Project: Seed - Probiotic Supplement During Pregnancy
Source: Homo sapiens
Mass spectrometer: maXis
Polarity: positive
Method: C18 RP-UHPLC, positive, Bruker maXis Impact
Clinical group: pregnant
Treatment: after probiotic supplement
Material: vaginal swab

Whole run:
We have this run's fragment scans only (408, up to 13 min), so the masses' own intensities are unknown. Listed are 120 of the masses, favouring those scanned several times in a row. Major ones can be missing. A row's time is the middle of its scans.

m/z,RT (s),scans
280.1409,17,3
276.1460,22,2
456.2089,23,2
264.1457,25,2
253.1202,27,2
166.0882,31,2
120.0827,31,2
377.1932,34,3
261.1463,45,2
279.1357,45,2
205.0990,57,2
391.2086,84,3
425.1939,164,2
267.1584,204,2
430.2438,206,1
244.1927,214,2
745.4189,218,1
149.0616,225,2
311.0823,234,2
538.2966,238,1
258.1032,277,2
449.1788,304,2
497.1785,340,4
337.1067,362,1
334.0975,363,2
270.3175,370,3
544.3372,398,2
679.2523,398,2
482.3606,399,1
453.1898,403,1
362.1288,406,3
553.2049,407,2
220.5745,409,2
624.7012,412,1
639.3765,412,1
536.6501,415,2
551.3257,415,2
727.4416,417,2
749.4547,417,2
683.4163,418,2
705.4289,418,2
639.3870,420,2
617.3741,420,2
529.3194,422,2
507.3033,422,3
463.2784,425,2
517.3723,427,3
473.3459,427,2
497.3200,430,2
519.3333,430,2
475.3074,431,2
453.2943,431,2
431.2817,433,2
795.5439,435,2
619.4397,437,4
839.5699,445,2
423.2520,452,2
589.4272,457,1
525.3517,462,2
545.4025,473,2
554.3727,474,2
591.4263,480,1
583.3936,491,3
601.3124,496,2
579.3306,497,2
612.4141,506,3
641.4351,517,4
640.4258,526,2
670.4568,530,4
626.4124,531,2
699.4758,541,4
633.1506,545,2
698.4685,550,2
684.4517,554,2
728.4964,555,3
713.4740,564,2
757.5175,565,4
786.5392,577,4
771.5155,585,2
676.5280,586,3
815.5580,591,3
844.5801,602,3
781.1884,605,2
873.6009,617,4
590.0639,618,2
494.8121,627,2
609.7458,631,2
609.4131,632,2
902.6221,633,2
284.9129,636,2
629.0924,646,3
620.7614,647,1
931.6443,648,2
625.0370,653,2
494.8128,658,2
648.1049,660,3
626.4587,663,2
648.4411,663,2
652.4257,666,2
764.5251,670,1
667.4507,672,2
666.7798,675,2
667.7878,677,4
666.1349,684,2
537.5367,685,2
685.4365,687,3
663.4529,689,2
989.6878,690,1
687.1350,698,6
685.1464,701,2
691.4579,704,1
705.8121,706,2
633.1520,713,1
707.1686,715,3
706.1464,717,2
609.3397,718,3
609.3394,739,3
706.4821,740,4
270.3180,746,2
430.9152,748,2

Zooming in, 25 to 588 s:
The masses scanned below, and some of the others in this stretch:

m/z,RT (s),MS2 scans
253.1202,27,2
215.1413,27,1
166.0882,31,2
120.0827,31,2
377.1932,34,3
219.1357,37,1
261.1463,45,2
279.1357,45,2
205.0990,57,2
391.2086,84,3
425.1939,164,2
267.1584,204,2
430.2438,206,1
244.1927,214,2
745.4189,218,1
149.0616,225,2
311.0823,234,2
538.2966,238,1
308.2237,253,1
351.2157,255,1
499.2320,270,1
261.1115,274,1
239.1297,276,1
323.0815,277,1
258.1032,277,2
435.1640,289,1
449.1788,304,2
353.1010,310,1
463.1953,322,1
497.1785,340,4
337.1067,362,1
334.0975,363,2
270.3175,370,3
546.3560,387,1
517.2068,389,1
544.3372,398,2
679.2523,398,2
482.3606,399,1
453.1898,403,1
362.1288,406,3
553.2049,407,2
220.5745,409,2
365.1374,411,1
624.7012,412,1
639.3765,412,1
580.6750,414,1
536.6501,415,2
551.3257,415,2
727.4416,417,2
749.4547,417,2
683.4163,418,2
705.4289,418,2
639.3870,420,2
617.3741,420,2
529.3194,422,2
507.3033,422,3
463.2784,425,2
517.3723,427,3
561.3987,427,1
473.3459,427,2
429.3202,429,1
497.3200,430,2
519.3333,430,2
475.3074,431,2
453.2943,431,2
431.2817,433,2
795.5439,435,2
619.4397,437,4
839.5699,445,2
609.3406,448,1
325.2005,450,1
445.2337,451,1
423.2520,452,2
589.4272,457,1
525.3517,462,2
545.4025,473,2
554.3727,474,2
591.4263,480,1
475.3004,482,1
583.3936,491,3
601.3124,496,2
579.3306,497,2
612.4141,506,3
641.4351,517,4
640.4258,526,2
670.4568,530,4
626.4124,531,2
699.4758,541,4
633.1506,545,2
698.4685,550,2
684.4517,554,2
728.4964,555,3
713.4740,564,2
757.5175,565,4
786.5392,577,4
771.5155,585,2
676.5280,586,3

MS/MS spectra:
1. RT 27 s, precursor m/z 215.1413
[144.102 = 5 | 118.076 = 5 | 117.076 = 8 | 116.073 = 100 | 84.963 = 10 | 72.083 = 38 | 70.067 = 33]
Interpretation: Composition C10H19N2O3+; not identified further. This scan alone may not settle the call. Some main peaks are unassigned, so the spectrum may be mixed.

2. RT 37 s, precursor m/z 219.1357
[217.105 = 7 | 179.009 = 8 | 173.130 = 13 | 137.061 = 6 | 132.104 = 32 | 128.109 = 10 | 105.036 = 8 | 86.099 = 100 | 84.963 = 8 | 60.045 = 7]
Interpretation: Composition C9H19N2O4+; not identified further. This scan alone may not settle the call. Some main peaks are unassigned, so the spectrum may be mixed.

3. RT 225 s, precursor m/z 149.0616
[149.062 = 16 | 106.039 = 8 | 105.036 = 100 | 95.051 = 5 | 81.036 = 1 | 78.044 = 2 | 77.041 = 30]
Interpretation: Formula candidates: C6H13O2S+, score 0.09. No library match.

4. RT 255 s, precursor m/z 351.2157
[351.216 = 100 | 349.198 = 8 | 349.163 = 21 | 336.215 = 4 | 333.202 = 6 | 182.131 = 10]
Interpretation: Tentative composition C18H32NaO5+. This scan alone may not settle the call.

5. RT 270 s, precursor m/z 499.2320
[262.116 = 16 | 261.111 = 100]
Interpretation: Composition C26H36NaO8+; not identified further. This scan alone may not settle the call.

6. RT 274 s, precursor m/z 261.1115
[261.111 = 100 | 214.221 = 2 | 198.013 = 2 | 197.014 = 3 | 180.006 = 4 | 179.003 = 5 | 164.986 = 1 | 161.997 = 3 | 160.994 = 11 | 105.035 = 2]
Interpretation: Tentative composition C13H18NaO4+. This ion alone may not settle the call.

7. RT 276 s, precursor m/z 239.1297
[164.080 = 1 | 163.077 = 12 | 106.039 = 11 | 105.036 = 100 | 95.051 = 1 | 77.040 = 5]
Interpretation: Ion C13H19O4+, likely [M+H]+ of C13H18O4; structure open. Likely class: Benzene and substituted derivatives.
Chance of each structure for C13H18O4 [M+H]+: 0.08 1-(2-hydroxypropoxy)propan-2-yl benzoate, CC(O)COCC(C)OC(=O)c1ccccc1; 0.06 2-(2-hydroxypropoxy)propyl benzoate, CC(O)COC(C)COC(=O)c1ccccc1; 0.06 3-(3-hydroxypropoxy)propyl benzoate, O=C(OCCCOCCCO)c1ccccc1; 0.03 1-(1-hydroxypropan-2-yloxy)propan-2-yl benzoate, CC(CO)OCC(C)OC(=O)c1ccccc1; 0.03 2-(1-hydroxypropan-2-yloxy)propyl benzoate, CC(CO)OC(C)COC(=O)c1ccccc1; 0.74 none of these
Assigned peaks: 163.077 = C10H11O2+; 105.036 = C7H5O+; 77.040 = C6H5+

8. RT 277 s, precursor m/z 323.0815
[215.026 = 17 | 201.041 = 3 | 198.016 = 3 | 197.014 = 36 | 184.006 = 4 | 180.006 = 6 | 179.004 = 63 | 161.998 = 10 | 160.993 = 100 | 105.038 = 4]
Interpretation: Likely metal adduct ion.

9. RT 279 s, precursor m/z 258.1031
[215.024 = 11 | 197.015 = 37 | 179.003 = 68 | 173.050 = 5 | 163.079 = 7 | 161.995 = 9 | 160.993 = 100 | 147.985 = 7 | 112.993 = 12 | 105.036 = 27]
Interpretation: Likely metal adduct ion.

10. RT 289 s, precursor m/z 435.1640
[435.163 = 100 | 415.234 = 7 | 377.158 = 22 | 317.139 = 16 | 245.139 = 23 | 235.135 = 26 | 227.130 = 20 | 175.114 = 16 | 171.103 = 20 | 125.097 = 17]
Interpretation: Tentative composition C20H28NaO9+. This scan alone may not settle the call.
Assigned peaks: 435.163 = C20H28NaO9+ precursor; 235.135 = C14H19O3+; 227.130 = C12H19O4+; 171.103 = C9H15O3+; 125.097 = C8H13O+

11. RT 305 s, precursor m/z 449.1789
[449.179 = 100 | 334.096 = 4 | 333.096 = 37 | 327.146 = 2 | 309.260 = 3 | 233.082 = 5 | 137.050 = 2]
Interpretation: Tentative composition C21H30NaO9+. This scan alone may not settle the call.
Assigned peaks: 449.179 = C21H30NaO9+ precursor; 333.096 = C15H18NaO7+; 233.082 = C13H13O4+

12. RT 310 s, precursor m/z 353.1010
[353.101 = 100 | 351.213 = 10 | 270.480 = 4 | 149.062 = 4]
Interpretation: Tentative composition C18H18NaO6+. This scan alone may not settle the call.

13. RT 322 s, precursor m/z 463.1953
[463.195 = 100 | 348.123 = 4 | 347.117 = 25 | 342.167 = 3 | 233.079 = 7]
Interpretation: Composition C22H32NaO9+; not identified further. This scan alone may not settle the call.

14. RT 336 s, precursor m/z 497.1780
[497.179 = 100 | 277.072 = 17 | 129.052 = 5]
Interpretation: Ion C25H30NaO9+, likely [M+Na]+ of C25H30O9; structure open. This scan alone may not settle the call.
Assigned peaks: 497.179 = C25H30NaO9+ precursor; 129.052 = C4H10NaO3+

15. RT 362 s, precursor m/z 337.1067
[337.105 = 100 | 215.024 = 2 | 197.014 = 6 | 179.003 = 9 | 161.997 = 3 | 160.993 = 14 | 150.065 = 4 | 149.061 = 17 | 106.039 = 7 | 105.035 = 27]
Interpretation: Likely Diethylene glycol dibenzoate, O=C(OCCOCCOC(=O)c1ccccc1)c1ccccc1 (C18H18O5, [M+Na]+).

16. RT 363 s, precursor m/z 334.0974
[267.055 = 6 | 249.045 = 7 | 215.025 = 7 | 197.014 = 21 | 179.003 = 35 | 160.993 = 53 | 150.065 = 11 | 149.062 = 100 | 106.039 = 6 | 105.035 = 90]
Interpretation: Formula candidates: C11H21NNaO7S+, score 0.57. If right, neutral C11H21NO7S, [M+Na]+. If C11H21NNaO7S+: fragment formulas: 267.055 C9H15O7S+, 249.045 C9H13O6S+. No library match.

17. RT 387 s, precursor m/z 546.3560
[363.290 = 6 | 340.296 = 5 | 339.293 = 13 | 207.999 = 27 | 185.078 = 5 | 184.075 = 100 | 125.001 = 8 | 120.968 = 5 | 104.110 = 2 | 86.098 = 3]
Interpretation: A weak lead: LPC 20:3, C28H52NO7P, [M+H]+.
Assigned peaks: 363.290 = C23H39O3+; 339.293 = C21H39O3+; 207.999 = C5H7NO6P+; 125.001 = C2H6O4P+; 120.968 = C2H2O4P+

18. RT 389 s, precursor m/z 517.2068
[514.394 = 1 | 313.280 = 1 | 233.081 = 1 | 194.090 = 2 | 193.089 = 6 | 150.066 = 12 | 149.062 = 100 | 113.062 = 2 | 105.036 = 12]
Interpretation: Tentative composition C27H33O10+. This scan alone may not settle the call.
Chance of each structure for C27H32O10 [M+H]+: 0.12 O=C(CCCC(=O)OCCOCCOC(=O)c1ccccc1)OCCOCCOC(=O)c1ccccc1 (in silico); 0.03 CC(C)(C(=O)OCCOCCOC(=O)c1ccccc1)C(=O)OCCOCCOC(=O)c1ccccc1 (in silico); 0.85 none of these
Assigned peaks: 149.062 = C9H9O2+; 105.036 = C7H5O+

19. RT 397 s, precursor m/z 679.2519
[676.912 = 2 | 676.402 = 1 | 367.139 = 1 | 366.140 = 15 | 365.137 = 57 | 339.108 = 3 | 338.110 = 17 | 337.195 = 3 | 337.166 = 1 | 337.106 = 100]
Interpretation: Formula candidates: C40H39O10+, score 0.11. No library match.

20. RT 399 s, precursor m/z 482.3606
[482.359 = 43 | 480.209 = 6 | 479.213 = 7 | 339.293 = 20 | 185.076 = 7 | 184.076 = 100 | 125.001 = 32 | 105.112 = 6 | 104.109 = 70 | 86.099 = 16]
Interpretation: Composition C24H53NO6P+; not identified further. This scan alone may not settle the call.

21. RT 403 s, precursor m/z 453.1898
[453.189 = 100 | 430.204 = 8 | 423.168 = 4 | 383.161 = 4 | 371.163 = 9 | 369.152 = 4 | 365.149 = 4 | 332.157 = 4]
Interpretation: Tentative composition C24H30NaO7+. This scan alone may not settle the call.

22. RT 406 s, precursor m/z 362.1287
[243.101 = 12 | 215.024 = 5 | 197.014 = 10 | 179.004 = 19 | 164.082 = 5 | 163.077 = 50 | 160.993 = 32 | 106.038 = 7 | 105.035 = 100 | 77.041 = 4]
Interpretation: No confident formula. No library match.

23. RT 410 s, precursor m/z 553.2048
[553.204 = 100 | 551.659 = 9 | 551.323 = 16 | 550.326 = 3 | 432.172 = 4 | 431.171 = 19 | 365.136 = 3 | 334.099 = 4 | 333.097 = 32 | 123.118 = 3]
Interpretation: Tentative composition C28H34NaO10+. This scan alone may not settle the call.
Chance of each structure for C28H34O10 [M+Na]+: 0.34 bis[2-(2-benzoyloxyethoxy)ethyl] hexanedioate, O=C(CCCCC(=O)OCCOCCOC(=O)c1ccccc1)OCCOCCOC(=O)c1ccccc1; 0.66 none of these
Assigned peaks: 553.204 = C28H34NaO10+ precursor; 123.118 = C9H15+

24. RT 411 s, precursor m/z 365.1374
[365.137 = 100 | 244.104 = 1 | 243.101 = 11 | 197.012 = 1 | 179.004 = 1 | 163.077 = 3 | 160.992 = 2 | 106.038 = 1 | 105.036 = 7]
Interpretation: Tentatively Di(propylene glycol) dibenzoate, CC(COCC(C)OC(=O)c1ccccc1)OC(=O)c1ccccc1 (C20H22O5, [M+Na]+). Likely class: Benzene and substituted derivatives.
Chance of each structure for C20H22O5 [M+Na]+: 0.53 Di(propylene glycol) dibenzoate, CC(COCC(C)OC(=O)c1ccccc1)OC(=O)c1ccccc1; 0.16 2-(2-benzoyloxypropoxy)propyl benzoate, CC(COC(=O)c1ccccc1)OCC(C)OC(=O)c1ccccc1; 0.07 2-(1-benzoyloxypropan-2-yloxy)propyl benzoate, CC(COC(=O)c1ccccc1)OC(C)COC(=O)c1ccccc1; 0.24 none of these
Assigned peaks: 365.137 = C20H22NaO5+ precursor; 163.077 = C10H11O2+

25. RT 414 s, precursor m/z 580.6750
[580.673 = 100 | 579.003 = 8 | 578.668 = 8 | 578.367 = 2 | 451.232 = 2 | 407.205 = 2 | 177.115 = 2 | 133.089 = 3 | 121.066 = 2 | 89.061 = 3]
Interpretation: By mass alone: 89.061 C4H9O2+. No confident formula. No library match.

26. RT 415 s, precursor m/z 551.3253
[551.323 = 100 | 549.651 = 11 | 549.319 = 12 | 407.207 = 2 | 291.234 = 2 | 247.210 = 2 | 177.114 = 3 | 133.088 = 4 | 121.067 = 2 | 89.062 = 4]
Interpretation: No confident formula. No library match.

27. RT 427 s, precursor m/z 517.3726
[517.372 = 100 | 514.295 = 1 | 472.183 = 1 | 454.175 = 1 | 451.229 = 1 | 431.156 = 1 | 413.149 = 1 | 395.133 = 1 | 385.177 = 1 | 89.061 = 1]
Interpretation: Tentative composition C26H54NaO8+. This scan alone may not settle the call.

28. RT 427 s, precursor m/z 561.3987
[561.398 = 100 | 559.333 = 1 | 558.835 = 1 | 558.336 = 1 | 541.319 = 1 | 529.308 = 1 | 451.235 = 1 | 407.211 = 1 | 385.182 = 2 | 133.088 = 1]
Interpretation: Tentative composition C28H58NaO9+. This scan alone may not settle the call.

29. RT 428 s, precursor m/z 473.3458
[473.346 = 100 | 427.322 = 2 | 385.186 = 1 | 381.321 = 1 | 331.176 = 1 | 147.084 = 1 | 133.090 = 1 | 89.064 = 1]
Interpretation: Tentative composition C24H50NaO7+. This scan alone may not settle the call.

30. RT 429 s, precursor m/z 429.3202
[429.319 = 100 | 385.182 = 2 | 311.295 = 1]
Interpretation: Tentative composition C22H46NaO6+. This scan alone may not settle the call.

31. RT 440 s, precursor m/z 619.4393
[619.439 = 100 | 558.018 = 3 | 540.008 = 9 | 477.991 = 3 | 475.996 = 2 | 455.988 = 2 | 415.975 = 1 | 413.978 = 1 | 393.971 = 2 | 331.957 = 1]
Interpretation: Tentative composition C31H64NaO10+. This ion alone may not settle the call.

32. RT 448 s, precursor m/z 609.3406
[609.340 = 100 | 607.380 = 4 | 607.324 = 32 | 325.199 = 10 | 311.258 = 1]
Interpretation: Tentative composition C34H50NaO8+.

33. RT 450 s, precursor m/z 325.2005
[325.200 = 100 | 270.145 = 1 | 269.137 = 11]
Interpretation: Tentatively dibutyl 2-butoxybutanedioate, CCCCOC(=O)CC(OCCCC)C(=O)OCCCC (C16H30O5, [M+Na]+). This ion alone may not settle the call.
Assigned peaks: 325.200 = C16H30NaO5+ precursor; 269.137 = C12H22NaO5+

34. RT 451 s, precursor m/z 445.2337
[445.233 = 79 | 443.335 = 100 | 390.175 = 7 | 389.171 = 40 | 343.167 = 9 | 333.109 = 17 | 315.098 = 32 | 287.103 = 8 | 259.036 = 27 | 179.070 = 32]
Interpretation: Tentative composition C20H39NaO7P+. Likely class: Organic phosphonic acids and derivatives.
Assigned peaks: 445.233 = C20H39NaO7P+ precursor; 389.171 = C16H31NaO7P+; 333.109 = C12H23NaO7P+; 315.098 = C12H21NaO6P+; 287.103 = C11H21NaO5P+; 259.036 = C8H13NaO6P+

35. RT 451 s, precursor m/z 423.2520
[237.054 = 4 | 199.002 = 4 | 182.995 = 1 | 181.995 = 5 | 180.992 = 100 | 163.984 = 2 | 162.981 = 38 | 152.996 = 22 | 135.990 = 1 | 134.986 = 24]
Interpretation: Tentatively dibutyl 2-dibutoxyphosphorylbutanedioate, CCCCOC(=O)CC(C(=O)OCCCC)P(=O)(OCCCC)OCCCC (C20H39O7P, [M+H]+).
Chance of each structure for C20H39O7P [M+H]+: 0.64 dibutyl 2-dibutoxyphosphorylbutanedioate, CCCCOC(=O)CC(C(=O)OCCCC)P(=O)(OCCCC)OCCCC; 0.36 none of these
Assigned peaks: 180.992 = C4H6O6P+; 162.981 = C4H4O5P+; 152.996 = C3H6O5P+; 134.986 = C3H4O4P+

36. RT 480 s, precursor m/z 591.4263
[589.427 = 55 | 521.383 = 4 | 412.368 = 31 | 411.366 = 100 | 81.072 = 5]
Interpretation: Tentative composition C35H59O7+.
Chance of each structure for C35H58O7 [M+H]+: 0.29 CCC(CCC(C)C1CCC2C3C(=O)C=C4CC(OC5OC(CO)C(O)C(O)C5O)CCC4(C)C3CCC12C)C(C)C; 0.71 none of these
Assigned peaks: 521.383 = C31H53O6+; 411.366 = C29H47O+

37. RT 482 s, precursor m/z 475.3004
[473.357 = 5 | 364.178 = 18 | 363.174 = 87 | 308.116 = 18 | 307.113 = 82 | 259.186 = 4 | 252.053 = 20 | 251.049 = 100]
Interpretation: Ion C28H44O4P+, likely [M+H]+ of C28H43O4P; structure open. Likely class: Organic phosphoric acids and derivatives.
Assigned peaks: 363.174 = C20H28O4P+; 307.113 = C16H20O4P+

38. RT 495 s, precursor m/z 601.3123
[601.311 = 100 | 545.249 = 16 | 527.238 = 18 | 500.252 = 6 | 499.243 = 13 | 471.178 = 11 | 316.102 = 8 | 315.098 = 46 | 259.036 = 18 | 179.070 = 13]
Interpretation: Ion C28H51NaO10P+, likely [M+Na]+ of C28H51O10P; structure open. This scan alone may not settle the call.
Assigned peaks: 601.311 = C28H51NaO10P+ precursor; 545.249 = C24H43NaO10P+; 527.238 = C24H41NaO9P+; 471.178 = C20H33NaO9P+

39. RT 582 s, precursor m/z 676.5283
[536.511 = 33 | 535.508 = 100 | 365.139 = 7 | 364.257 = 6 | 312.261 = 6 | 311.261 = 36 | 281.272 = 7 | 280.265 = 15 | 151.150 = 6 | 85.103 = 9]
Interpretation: A weak lead: PE O-32:1, C37H74NO7P, [M+H]+.
Assigned peaks: 535.508 = C35H67O3+; 311.261 = C19H35O3+; 280.265 = C18H34NO+; 151.150 = C11H19+; 85.103 = C6H13+

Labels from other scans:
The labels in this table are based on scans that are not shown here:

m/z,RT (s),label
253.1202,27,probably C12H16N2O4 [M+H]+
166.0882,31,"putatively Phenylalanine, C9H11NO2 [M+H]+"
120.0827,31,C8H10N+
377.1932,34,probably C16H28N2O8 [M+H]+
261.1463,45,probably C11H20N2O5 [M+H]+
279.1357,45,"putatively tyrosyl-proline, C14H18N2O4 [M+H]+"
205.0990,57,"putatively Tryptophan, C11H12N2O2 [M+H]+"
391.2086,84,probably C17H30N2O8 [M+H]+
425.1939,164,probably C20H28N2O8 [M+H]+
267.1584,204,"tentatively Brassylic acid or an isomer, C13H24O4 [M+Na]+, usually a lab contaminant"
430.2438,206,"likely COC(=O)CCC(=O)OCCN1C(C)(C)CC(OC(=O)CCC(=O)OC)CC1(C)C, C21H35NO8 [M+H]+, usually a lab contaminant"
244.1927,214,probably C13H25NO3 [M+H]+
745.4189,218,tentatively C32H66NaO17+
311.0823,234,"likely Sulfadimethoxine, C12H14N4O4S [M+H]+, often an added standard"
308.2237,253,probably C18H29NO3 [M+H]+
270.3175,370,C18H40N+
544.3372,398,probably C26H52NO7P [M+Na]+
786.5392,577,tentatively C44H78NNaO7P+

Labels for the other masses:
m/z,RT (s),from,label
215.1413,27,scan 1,probably C10H19N2O3+ (the spectrum may be mixed)
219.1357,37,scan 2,probably C9H19N2O4+ (the spectrum may be mixed)
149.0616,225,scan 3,no label
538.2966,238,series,"likely a PEG-type polymer or detergent, in a series with steps of C2H4O"
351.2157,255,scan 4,tentatively C18H32NaO5+
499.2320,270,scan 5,probably C26H36NaO8+
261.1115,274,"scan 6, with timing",probably [M+Na]+ of the molecule that gives 239.1297 (C13H18O4)
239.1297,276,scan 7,probably C13H18O4 [M+H]+
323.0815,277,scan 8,probably a metal adduct ion
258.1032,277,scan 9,probably a metal adduct ion
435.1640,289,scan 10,tentatively C20H28NaO9+
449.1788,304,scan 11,tentatively C21H30NaO9+
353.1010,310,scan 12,tentatively C18H18NaO6+
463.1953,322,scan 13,probably C22H32NaO9+
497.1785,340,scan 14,probably C25H30O9 [M+Na]+
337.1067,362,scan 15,"likely Diethylene glycol dibenzoate, C18H18O5 [M+Na]+, usually a lab contaminant"
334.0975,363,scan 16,no label
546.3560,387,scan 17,"tentatively LPC 20:3, C28H52NO7P [M+H]+"
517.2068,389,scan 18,tentatively C27H33O10+
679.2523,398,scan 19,no label
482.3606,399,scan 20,probably C24H53NO6P+
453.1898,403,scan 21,tentatively C24H30NaO7+
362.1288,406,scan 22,no label
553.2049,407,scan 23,tentatively C28H34NaO10+
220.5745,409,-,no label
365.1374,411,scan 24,"tentatively Di(propylene glycol) dibenzoate, C20H22O5 [M+Na]+, usually a lab contaminant"
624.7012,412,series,"likely a PEG-type polymer or detergent, in a series with steps of C2H4O"
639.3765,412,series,"likely a PEG-type polymer or detergent, in a series with steps of C2H4O"
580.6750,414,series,"likely a PEG-type polymer or detergent, in a series with steps of C2H4O"
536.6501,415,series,"likely a PEG-type polymer or detergent, in a series with steps of C2H4O"
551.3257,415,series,"likely a PEG-type polymer or detergent, in a series with steps of C2H4O"
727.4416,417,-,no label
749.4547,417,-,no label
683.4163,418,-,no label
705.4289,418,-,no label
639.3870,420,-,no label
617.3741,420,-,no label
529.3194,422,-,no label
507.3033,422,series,"likely a PEG-type polymer or detergent, in a series with steps of C2H4O"
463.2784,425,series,"likely a PEG-type polymer or detergent, in a series with steps of C2H4O"
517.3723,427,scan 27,"tentatively C26H54NaO8+, in a PEG-type series, so probably a contaminant"
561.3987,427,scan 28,"tentatively C28H58NaO9+, in a PEG-type series, so probably a contaminant"
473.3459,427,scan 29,"tentatively C24H50NaO7+, in a PEG-type series, so probably a contaminant"
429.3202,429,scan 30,"tentatively C22H46NaO6+, in a PEG-type series, so probably a contaminant"
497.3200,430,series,"likely a PEG-type polymer or detergent, in a series with steps of C2H4O"
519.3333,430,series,"likely a PEG-type polymer or detergent, in a series with steps of C2H4O"
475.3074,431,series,"likely a PEG-type polymer or detergent, in a series with steps of C2H4O"
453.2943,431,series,"likely a PEG-type polymer or detergent, in a series with steps of C2H4O"
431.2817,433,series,"likely a PEG-type polymer or detergent, in a series with steps of C2H4O"
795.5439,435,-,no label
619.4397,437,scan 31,tentatively C31H64NaO10+
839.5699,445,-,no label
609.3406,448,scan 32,tentatively C34H50NaO8+
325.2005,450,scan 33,"tentatively dibutyl 2-butoxybutanedioate, C16H30O5 [M+Na]+, usually a lab contaminant"
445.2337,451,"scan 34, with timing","probably [M+Na]+ of the molecule that gives 423.2520 (tentatively dibutyl 2-dibutoxyphosphorylbutanedioate), usually a lab contaminant"
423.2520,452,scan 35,"tentatively dibutyl 2-dibutoxyphosphorylbutanedioate, C20H39O7P [M+H]+, usually a lab contaminant"
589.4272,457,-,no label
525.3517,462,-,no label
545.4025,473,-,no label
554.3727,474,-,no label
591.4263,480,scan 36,tentatively C35H59O7+
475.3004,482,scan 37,probably C28H43O4P [M+H]+
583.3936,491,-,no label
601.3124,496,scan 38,probably C28H51O10P [M+Na]+
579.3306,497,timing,probably [M+H]+ of the molecule that gives 601.3124 (C28H51O10P)
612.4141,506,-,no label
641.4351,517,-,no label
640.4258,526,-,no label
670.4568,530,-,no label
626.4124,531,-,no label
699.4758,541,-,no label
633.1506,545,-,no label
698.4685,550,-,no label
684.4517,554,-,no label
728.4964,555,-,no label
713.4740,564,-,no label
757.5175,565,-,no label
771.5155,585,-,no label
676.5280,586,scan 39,"tentatively PE O-32:1, C37H74NO7P [M+H]+"

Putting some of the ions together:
- At 276 s, 2 masses probably come from one molecule, C13H18O4: 239.1297 [M+H]+ and 261.1115 [M+Na]+.
- At 452 s, 2 masses probably come from one molecule, tentatively dibutyl 2-dibutoxyphosphorylbutanedioate (C20H39O7P), usually a lab contaminant: 423.2520 [M+H]+ and 445.2337 [M+Na]+.
- At 496 s, 2 masses probably come from one molecule, C28H51O10P: 601.3124 [M+Na]+ and 579.3306 [M+H]+.